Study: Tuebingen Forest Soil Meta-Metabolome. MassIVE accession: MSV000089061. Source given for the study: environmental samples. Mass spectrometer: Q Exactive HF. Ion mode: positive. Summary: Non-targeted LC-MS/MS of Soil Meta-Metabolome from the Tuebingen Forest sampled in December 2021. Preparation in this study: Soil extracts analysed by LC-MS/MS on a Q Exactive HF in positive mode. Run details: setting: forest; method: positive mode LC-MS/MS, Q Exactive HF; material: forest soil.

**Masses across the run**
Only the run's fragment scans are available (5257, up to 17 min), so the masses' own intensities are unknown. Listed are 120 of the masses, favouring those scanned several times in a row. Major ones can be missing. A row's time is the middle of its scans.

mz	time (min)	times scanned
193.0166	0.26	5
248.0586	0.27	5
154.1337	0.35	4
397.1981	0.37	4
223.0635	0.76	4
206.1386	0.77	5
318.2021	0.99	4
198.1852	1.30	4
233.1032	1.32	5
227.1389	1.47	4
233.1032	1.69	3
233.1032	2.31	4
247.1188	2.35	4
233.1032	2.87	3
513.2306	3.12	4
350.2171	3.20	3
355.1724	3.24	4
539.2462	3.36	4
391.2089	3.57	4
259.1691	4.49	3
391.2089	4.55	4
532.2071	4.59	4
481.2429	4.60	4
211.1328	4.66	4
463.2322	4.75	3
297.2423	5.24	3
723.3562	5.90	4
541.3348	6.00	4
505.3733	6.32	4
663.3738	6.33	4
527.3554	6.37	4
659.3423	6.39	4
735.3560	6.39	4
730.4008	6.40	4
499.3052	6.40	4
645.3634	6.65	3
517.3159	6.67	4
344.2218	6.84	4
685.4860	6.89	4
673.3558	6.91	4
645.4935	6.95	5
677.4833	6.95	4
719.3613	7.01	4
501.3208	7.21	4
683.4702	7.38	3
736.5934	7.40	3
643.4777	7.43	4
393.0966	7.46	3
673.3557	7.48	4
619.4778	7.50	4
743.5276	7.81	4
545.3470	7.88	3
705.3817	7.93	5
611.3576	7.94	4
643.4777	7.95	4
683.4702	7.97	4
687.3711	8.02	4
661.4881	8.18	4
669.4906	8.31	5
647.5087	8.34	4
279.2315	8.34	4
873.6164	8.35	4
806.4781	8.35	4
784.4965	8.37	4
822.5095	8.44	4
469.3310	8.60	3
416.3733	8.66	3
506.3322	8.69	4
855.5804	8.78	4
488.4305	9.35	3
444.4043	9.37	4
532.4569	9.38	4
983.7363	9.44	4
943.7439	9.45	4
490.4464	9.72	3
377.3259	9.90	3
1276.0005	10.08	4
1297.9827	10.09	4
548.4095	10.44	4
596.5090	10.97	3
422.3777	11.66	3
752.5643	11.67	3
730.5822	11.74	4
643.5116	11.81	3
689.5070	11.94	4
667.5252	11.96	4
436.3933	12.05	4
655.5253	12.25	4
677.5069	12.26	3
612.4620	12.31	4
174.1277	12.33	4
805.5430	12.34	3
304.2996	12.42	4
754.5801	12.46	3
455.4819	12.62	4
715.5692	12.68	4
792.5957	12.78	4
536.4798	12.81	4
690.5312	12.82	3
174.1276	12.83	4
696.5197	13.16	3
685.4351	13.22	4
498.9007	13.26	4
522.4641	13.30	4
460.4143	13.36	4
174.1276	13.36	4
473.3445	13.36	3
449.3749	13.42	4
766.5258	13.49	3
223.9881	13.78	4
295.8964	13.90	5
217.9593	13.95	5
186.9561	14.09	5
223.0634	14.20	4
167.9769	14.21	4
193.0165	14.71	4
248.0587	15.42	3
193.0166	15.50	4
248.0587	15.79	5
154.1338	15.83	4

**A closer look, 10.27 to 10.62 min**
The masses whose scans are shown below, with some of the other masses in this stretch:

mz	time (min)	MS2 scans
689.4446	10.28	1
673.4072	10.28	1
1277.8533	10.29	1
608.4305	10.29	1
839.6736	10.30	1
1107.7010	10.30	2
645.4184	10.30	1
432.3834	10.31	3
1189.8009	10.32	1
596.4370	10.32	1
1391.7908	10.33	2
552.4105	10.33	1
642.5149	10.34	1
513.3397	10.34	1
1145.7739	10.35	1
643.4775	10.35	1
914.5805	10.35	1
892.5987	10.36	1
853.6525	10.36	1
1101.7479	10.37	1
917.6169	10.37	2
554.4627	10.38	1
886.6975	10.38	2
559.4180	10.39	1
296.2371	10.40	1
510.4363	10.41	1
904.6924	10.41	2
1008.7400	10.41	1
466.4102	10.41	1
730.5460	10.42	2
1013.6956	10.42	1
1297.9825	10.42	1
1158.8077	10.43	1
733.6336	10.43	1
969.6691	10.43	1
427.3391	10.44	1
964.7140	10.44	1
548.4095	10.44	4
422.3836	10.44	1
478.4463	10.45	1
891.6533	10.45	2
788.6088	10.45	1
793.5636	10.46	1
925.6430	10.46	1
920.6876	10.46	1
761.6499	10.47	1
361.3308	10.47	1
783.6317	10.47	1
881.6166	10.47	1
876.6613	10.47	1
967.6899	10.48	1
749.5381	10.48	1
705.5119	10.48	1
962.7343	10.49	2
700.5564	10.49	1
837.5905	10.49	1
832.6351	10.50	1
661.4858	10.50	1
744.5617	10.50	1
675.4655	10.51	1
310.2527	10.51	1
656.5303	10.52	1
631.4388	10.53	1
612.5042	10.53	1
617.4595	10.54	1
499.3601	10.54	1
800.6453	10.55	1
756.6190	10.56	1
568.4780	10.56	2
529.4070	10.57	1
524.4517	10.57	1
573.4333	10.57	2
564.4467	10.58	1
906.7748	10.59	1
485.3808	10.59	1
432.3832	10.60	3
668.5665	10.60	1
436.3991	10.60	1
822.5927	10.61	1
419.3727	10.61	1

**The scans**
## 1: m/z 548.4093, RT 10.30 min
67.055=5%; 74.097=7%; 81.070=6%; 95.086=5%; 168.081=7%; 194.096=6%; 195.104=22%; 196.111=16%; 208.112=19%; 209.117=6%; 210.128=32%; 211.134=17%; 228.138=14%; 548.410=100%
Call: Fragments with one fitting formula: 95.086 C7H11+.

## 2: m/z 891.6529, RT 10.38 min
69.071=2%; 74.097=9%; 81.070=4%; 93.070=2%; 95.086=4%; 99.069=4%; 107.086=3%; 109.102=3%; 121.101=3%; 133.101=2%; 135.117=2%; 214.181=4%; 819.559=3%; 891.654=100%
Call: Best ion formula, uncertain: C50H92NaO11+. Another ion of the same compound would help confirm this.

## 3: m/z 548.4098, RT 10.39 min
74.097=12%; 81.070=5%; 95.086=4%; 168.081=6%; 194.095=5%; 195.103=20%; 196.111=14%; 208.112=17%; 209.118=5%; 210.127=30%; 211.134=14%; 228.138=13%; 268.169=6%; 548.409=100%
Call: Fragments with one fitting formula: 95.086 C7H11+, 81.070 C6H9+, 74.097 C4H12N+.

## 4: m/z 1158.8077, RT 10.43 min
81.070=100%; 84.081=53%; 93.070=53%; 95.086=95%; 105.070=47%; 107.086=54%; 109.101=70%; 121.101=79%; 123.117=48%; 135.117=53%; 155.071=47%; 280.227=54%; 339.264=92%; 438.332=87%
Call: Fragments with one fitting formula: 109.101 C8H13+, 107.086 C8H11+, 95.086 C7H11+, 84.081 C5H10N+, 81.070 C6H9+. Commonly read as 84.081 (lysine or pipecolate immonium), though other structures fit.

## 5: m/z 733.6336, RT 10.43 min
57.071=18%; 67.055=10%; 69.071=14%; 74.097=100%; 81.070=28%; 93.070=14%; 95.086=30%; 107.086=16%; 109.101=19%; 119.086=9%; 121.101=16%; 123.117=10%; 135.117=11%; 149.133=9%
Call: Best ion formula, uncertain: C46H85O6+.

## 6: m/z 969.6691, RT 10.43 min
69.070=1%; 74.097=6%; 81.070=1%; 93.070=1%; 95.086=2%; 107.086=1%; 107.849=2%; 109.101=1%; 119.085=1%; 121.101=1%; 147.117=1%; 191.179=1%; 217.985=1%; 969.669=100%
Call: Ion C48H98NaO17+, likely [M+Na]+ of C48H98O17; structure open. Another ion of the same compound would help confirm this.

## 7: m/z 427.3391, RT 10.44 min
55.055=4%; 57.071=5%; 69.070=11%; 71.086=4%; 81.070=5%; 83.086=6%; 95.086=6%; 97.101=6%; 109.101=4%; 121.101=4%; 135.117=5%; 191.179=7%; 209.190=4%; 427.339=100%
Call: Fragments with one fitting formula: 109.101 C8H13+, 97.101 C7H13+, 95.086 C7H11+, 83.086 C6H11+, 81.070 C6H9+.

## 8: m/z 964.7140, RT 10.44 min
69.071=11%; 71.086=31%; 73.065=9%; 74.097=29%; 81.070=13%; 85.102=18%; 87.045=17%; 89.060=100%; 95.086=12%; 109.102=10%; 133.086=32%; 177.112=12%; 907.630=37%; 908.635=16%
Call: Appears at about the same time as scan 6, and together they fit one molecule, C48H98O17, as [M+Na]+ there and [M+NH4]+ here. The ion is then C48H102NO17+.

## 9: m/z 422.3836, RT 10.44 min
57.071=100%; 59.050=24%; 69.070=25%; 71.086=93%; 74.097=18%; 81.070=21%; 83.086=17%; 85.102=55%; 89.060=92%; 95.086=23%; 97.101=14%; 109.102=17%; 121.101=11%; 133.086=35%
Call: [M+NH4]+ of C23H48O5; a weak lead is 2-[2-[2-(2-pentadecoxyethoxy)ethoxy]ethoxy]ethanol, CCCCCCCCCCCCCCCOCCOCCOCCOCCO or something close to it.
Structure candidates for C23H48O5 [M+NH4]+, most likely first:
  0.38 2-[2-[2-(2-pentadecoxyethoxy)ethoxy]ethoxy]ethanol, CCCCCCCCCCCCCCCOCCOCCOCCOCCO
  0.62 other

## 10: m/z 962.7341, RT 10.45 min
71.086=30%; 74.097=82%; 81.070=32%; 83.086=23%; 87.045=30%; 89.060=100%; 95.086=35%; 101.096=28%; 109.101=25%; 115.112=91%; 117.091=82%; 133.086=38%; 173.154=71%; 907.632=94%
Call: Fragments with one fitting formula: 173.154 C10H21O2+, 117.091 C6H13O2+, 115.112 C7H15O+, 95.086 C7H11+, 89.060 C4H9O2+. Commonly read as 89.060 (polyethylene glycol unit), though other structures fit.

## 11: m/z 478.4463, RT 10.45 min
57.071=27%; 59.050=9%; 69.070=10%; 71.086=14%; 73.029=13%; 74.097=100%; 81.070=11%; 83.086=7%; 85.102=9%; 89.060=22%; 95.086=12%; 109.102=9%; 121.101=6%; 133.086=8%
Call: Fragments with one fitting formula: 95.086 C7H11+, 89.060 C4H9O2+, 85.102 C6H13+, 81.070 C6H9+, 69.070 C5H9+. Commonly read as 89.060 (polyethylene glycol unit), though other structures fit.

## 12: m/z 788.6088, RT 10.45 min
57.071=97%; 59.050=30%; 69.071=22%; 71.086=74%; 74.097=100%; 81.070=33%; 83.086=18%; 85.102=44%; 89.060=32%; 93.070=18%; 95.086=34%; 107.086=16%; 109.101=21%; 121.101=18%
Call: The ion is C40H86NO13+. This scan alone may not settle the call.

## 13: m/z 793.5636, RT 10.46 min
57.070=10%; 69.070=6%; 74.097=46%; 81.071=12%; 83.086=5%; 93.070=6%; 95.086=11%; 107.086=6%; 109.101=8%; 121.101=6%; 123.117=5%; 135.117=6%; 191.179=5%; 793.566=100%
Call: Ion C40H82NaO13+, likely [M+Na]+ of C40H82O13; structure open. Another ion of the same compound would help confirm this.

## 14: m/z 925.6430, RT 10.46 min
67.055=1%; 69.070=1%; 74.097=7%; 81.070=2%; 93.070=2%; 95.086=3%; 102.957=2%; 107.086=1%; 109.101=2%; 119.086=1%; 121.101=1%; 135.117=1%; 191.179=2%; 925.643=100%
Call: Best ion formula, uncertain: C46H94NaO16+. Another ion of the same compound would help confirm this.

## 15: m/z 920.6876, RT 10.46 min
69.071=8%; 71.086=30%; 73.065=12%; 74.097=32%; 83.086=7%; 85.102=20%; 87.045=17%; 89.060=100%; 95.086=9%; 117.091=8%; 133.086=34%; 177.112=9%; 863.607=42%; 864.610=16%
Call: The ion is C46H98NO16+. This scan alone may not settle the call.

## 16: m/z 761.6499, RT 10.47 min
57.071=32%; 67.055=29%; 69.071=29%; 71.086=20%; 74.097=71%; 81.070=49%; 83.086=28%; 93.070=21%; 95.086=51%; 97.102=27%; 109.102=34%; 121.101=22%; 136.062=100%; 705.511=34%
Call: Fragments with one fitting formula: 136.062 C5H6N5+, 109.102 C8H13+, 97.102 C7H13+, 95.086 C7H11+, 83.086 C6H11+. Commonly read as 136.062 (protonated adenine), though other structures fit.

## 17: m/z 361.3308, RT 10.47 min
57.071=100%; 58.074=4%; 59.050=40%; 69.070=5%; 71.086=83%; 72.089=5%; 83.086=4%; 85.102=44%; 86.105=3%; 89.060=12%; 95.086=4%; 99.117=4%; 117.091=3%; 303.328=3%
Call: [M+H]+ of C21H44O4; a weak lead is 1-[1-(1-dodecoxypropan-2-yloxy)propan-2-yloxy]propan-2-ol, CCCCCCCCCCCCOCC(C)OCC(C)OCC(C)O or something close to it.

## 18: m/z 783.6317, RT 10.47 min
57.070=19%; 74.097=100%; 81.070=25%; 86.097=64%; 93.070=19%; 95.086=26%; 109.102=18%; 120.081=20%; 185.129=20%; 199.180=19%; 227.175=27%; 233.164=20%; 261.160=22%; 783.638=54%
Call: Fragments with one fitting formula: 120.081 C8H10N+, 109.102 C8H13+, 95.086 C7H11+, 93.070 C7H9+, 86.097 C5H12N+. Commonly read as 120.081 (phenylalanine immonium), 86.097 (leucine or isoleucine immonium), though other structures fit.

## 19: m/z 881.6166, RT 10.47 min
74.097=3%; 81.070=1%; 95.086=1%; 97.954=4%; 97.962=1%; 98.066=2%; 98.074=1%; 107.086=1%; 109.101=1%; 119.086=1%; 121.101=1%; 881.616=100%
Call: The ion is C44H90NaO15+. Another ion of the same compound would help confirm this.

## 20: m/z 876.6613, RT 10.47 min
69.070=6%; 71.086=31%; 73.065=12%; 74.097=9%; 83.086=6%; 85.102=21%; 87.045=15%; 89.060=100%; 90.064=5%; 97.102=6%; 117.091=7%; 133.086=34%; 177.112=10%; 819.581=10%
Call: [M+NH4]+ of C44H90O15; a weak lead is CCCCCCCCCCCCCCCCOCCOCCOCCOCCOCCOCCOCCOCCOCCOCCOCCOCCOCCOCCO or something close to it.

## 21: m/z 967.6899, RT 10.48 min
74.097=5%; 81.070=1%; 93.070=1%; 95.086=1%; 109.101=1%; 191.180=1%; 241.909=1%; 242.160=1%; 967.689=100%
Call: Fragments with one fitting formula: 109.101 C8H13+, 95.086 C7H11+, 93.070 C7H9+, 81.070 C6H9+.

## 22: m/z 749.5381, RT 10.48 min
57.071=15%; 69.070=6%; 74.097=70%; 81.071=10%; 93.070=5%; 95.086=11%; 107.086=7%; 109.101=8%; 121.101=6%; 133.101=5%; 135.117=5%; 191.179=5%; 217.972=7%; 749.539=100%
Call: The ion is C38H78NaO12+. Another ion of the same compound would help confirm this.

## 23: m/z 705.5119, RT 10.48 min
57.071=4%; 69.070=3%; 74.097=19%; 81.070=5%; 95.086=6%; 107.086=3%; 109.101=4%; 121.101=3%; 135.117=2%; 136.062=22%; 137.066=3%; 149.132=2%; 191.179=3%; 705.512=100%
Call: Best ion formula, uncertain: C36H74NaO11+. Another ion of the same compound would help confirm this.

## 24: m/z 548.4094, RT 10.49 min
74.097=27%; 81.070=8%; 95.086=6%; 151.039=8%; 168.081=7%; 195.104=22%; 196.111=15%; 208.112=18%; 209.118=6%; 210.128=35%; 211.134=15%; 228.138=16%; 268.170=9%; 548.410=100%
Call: Fragments with one fitting formula: 151.039 C8H7O3+, 95.086 C7H11+, 81.070 C6H9+.

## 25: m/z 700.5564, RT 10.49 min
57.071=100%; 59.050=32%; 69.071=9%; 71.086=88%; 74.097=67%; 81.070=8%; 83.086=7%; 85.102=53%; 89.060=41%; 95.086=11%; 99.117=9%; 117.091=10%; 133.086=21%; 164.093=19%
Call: The ion is C36H78NO11+.

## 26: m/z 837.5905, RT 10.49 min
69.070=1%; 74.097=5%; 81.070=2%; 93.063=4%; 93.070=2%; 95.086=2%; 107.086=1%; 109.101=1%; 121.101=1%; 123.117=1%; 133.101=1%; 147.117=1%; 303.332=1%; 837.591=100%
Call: The ion is C42H86NaO14+. Likely class: Organooxygen compounds. Another ion of the same compound would help confirm this.

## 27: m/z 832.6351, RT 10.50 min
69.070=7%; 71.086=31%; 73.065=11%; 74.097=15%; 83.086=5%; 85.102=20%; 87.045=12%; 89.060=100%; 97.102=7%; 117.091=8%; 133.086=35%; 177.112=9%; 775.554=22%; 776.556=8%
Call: [M+NH4]+ of C42H86O14; a weak lead is CCCCCCCCCCCCCCCCOCCOCCOCCOCCOCCOCCOCCOCCOCCOCCOCCOCCOCCO or something close to it.

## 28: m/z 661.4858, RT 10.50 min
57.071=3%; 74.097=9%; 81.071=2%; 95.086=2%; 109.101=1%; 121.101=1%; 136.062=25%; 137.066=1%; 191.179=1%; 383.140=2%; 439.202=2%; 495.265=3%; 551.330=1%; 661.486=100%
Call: The ion is C34H70NaO10+. Another ion of the same compound would help confirm this.

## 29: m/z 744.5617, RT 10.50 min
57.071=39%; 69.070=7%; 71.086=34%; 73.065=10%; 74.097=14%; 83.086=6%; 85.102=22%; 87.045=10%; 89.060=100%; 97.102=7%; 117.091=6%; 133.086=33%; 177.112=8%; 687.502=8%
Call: Best ion formula, uncertain: C41H78NO10+.

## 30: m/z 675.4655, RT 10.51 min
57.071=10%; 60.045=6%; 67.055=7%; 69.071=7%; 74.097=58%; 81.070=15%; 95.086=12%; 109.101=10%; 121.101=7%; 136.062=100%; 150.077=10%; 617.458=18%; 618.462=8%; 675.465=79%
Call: Best ion formula, uncertain: C34H68NaO11+. Another ion of the same compound would help confirm this. Some main peaks are unassigned, so the spectrum may be mixed.

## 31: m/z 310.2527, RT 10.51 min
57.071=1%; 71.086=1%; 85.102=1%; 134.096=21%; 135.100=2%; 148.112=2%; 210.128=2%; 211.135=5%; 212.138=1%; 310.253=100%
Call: The ion is C22H32N+.

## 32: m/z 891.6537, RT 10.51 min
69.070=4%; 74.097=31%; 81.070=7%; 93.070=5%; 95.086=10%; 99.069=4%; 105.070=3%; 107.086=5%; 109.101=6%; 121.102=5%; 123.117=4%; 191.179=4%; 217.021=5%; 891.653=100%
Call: Best ion formula, uncertain: C50H92NaO11+. Another ion of the same compound would help confirm this.

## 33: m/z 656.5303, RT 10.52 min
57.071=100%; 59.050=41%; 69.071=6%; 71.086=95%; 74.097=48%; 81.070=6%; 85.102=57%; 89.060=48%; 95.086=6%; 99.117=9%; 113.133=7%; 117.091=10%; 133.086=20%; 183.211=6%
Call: The ion is C34H74NO10+.

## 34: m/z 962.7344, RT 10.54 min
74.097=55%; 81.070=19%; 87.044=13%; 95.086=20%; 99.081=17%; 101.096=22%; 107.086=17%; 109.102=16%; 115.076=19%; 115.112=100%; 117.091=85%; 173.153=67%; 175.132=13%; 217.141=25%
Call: Fragments with one fitting formula: 173.153 C10H21O2+, 117.091 C6H13O2+, 115.112 C7H15O+, 115.076 C6H11O2+, 101.096 C6H13O+.

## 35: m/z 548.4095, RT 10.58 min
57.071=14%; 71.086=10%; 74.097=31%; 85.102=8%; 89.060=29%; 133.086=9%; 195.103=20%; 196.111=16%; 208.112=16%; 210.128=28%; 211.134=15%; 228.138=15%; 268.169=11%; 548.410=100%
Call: Fragments with one fitting formula: 89.060 C4H9O2+, 85.102 C6H13+. Commonly read as 89.060 (polyethylene glycol unit), though other structures fit.

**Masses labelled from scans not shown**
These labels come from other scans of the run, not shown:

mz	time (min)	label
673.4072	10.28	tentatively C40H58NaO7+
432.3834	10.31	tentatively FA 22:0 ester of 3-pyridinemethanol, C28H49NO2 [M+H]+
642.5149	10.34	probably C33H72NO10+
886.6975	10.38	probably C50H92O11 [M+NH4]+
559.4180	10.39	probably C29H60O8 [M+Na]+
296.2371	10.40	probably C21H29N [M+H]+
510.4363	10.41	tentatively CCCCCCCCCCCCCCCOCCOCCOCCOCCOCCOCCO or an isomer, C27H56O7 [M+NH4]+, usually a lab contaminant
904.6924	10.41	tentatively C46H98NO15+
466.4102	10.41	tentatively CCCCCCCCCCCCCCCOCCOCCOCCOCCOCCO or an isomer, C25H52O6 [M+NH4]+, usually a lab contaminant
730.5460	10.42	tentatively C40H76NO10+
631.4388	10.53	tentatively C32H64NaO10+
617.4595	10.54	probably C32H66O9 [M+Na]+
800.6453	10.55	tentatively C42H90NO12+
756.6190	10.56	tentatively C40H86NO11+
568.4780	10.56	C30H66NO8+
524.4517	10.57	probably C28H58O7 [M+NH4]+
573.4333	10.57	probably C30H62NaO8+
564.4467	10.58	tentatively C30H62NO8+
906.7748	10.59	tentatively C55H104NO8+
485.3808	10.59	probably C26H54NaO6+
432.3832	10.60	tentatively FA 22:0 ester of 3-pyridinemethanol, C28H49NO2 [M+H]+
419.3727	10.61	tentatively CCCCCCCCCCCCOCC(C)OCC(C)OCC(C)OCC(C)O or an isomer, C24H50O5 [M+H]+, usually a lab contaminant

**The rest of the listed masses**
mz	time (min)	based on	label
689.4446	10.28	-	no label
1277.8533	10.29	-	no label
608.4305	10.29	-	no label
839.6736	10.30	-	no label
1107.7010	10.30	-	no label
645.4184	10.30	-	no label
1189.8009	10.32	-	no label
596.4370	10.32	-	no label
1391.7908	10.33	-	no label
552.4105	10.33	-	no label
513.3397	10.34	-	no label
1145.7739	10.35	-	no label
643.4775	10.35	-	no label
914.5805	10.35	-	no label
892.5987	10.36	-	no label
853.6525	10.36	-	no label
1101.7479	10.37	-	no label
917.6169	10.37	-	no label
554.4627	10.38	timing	probably [M+NH4]+ of the molecule that gives 559.4180 (C29H60O8)
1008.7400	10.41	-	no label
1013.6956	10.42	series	likely a PEG-type polymer or detergent, one of a series 44.026 Da apart in neutral mass
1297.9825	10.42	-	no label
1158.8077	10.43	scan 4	no label
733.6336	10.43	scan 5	tentatively C46H85O6+
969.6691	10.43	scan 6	probably C48H98O17 [M+Na]+, in a PEG-type series, so probably a contaminant
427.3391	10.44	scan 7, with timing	probably [M+Na]+ of the molecule that gives 422.3836 (C23H48O5), usually a lab contaminant
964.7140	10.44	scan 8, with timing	probably [M+NH4]+ of the molecule that gives 969.6691 (C48H98O17), in a PEG-type series, so probably a contaminant
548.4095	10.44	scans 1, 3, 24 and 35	no label
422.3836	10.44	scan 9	tentatively 2-[2-[2-(2-pentadecoxyethoxy)ethoxy]ethoxy]ethanol or an isomer, C23H48O5 [M+NH4]+, usually a lab contaminant
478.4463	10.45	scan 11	no label
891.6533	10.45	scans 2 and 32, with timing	probably [M+Na]+ of the molecule that gives 886.6975 (C50H92O11)
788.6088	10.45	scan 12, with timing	probably [M+NH4]+ of the molecule that gives 793.5636 (C40H82O13), in a PEG-type series, so probably a contaminant
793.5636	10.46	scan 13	probably C40H82O13 [M+Na]+, in a PEG-type series, so probably a contaminant
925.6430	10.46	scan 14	tentatively C46H94NaO16+, in a PEG-type series, so probably a contaminant
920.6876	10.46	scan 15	probably C46H98NO16+
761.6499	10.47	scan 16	no label
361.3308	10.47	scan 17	tentatively 1-[1-(1-dodecoxypropan-2-yloxy)propan-2-yloxy]propan-2-ol or an isomer, C21H44O4 [M+H]+, usually a lab contaminant
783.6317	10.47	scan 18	no label
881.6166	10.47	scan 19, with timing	probably [M+Na]+ of the molecule that gives 876.6613 (C44H90O15), usually a lab contaminant
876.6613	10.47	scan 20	tentatively CCCCCCCCCCCCCCCCOCCOCCOCCOCCOCCOCCOCCOCCOCCOCCOCCOCCOCCOCCO or an isomer, C44H90O15 [M+NH4]+, usually a lab contaminant
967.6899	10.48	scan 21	no label
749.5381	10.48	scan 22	probably C38H78NaO12+, in a PEG-type series, so probably a contaminant
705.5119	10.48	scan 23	tentatively C36H74NaO11+, in a PEG-type series, so probably a contaminant
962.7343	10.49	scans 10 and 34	no label
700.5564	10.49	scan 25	C36H78NO11+
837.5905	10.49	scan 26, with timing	probably [M+Na]+ of the molecule that gives 832.6351 (C42H86O14), usually a lab contaminant
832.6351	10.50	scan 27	tentatively CCCCCCCCCCCCCCCCOCCOCCOCCOCCOCCOCCOCCOCCOCCOCCOCCOCCOCCO or an isomer, C42H86O14 [M+NH4]+, usually a lab contaminant
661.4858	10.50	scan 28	probably C34H70NaO10+
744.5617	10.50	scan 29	tentatively C41H78NO10+
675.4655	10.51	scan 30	tentatively C34H68NaO11+ (the spectrum may be mixed)
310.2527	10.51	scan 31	C22H32N+
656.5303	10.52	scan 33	C34H74NO10+
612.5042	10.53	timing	probably [M+NH4]+ of the molecule that gives 617.4595 (C32H66O9)
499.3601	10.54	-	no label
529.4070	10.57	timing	probably [M+Na]+ of the molecule that gives 524.4517 (C28H58O7)
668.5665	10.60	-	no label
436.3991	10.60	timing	probably [M+NH4]+ of the molecule that gives 419.3727 (tentatively CCCCCCCCCCCCOCC(C)OCC(C)OCC(C)OCC(C)O or an isomer), usually a lab contaminant
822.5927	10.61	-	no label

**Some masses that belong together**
- At 10.38 min, 2 masses probably come from one molecule, C50H92O11: 886.6975 [M+NH4]+ and 891.6533 [M+Na]+.
- At 10.39 min, 2 masses probably come from one molecule, C29H60O8: 559.4180 [M+Na]+ and 554.4627 [M+NH4]+.
- At 10.43 min, 2 masses probably come from one molecule, C48H98O17, in a PEG-type series, so probably a contaminant: 969.6691 [M+Na]+ and 964.7140 [M+NH4]+.
- At 10.44 min, 2 masses probably come from one molecule, tentatively 2-[2-[2-(2-pentadecoxyethoxy)ethoxy]ethoxy]ethanol or an isomer (C23H48O5), usually a lab contaminant: 422.3836 [M+NH4]+ and 427.3391 [M+Na]+.
- At 10.46 min, 2 masses probably come from one molecule, C40H82O13, in a PEG-type series, so probably a contaminant: 793.5636 [M+Na]+ and 788.6088 [M+NH4]+.
- At 10.47 min, 2 masses probably come from one molecule, tentatively CCCCCCCCCCCCCCCCOCCOCCOCCOCCOCCOCCOCCOCCOCCOCCOCCOCCOCCOCCO or an isomer (C44H90O15), usually a lab contaminant: 876.6613 [M+NH4]+ and 881.6166 [M+Na]+.
- At 10.50 min, 2 masses probably come from one molecule, tentatively CCCCCCCCCCCCCCCCOCCOCCOCCOCCOCCOCCOCCOCCOCCOCCOCCOCCOCCO or an isomer (C42H86O14), usually a lab contaminant: 832.6351 [M+NH4]+ and 837.5905 [M+Na]+.
- At 10.54 min, 2 masses probably come from one molecule, C32H66O9: 617.4595 [M+Na]+ and 612.5042 [M+NH4]+.
- At 10.57 min, 2 masses probably come from one molecule, C28H58O7: 524.4517 [M+NH4]+ and 529.4070 [M+Na]+.
- At 10.61 min, 2 masses probably come from one molecule, tentatively CCCCCCCCCCCCOCC(C)OCC(C)OCC(C)OCC(C)O or an isomer (C24H50O5), usually a lab contaminant: 419.3727 [M+H]+ and 436.3991 [M+NH4]+.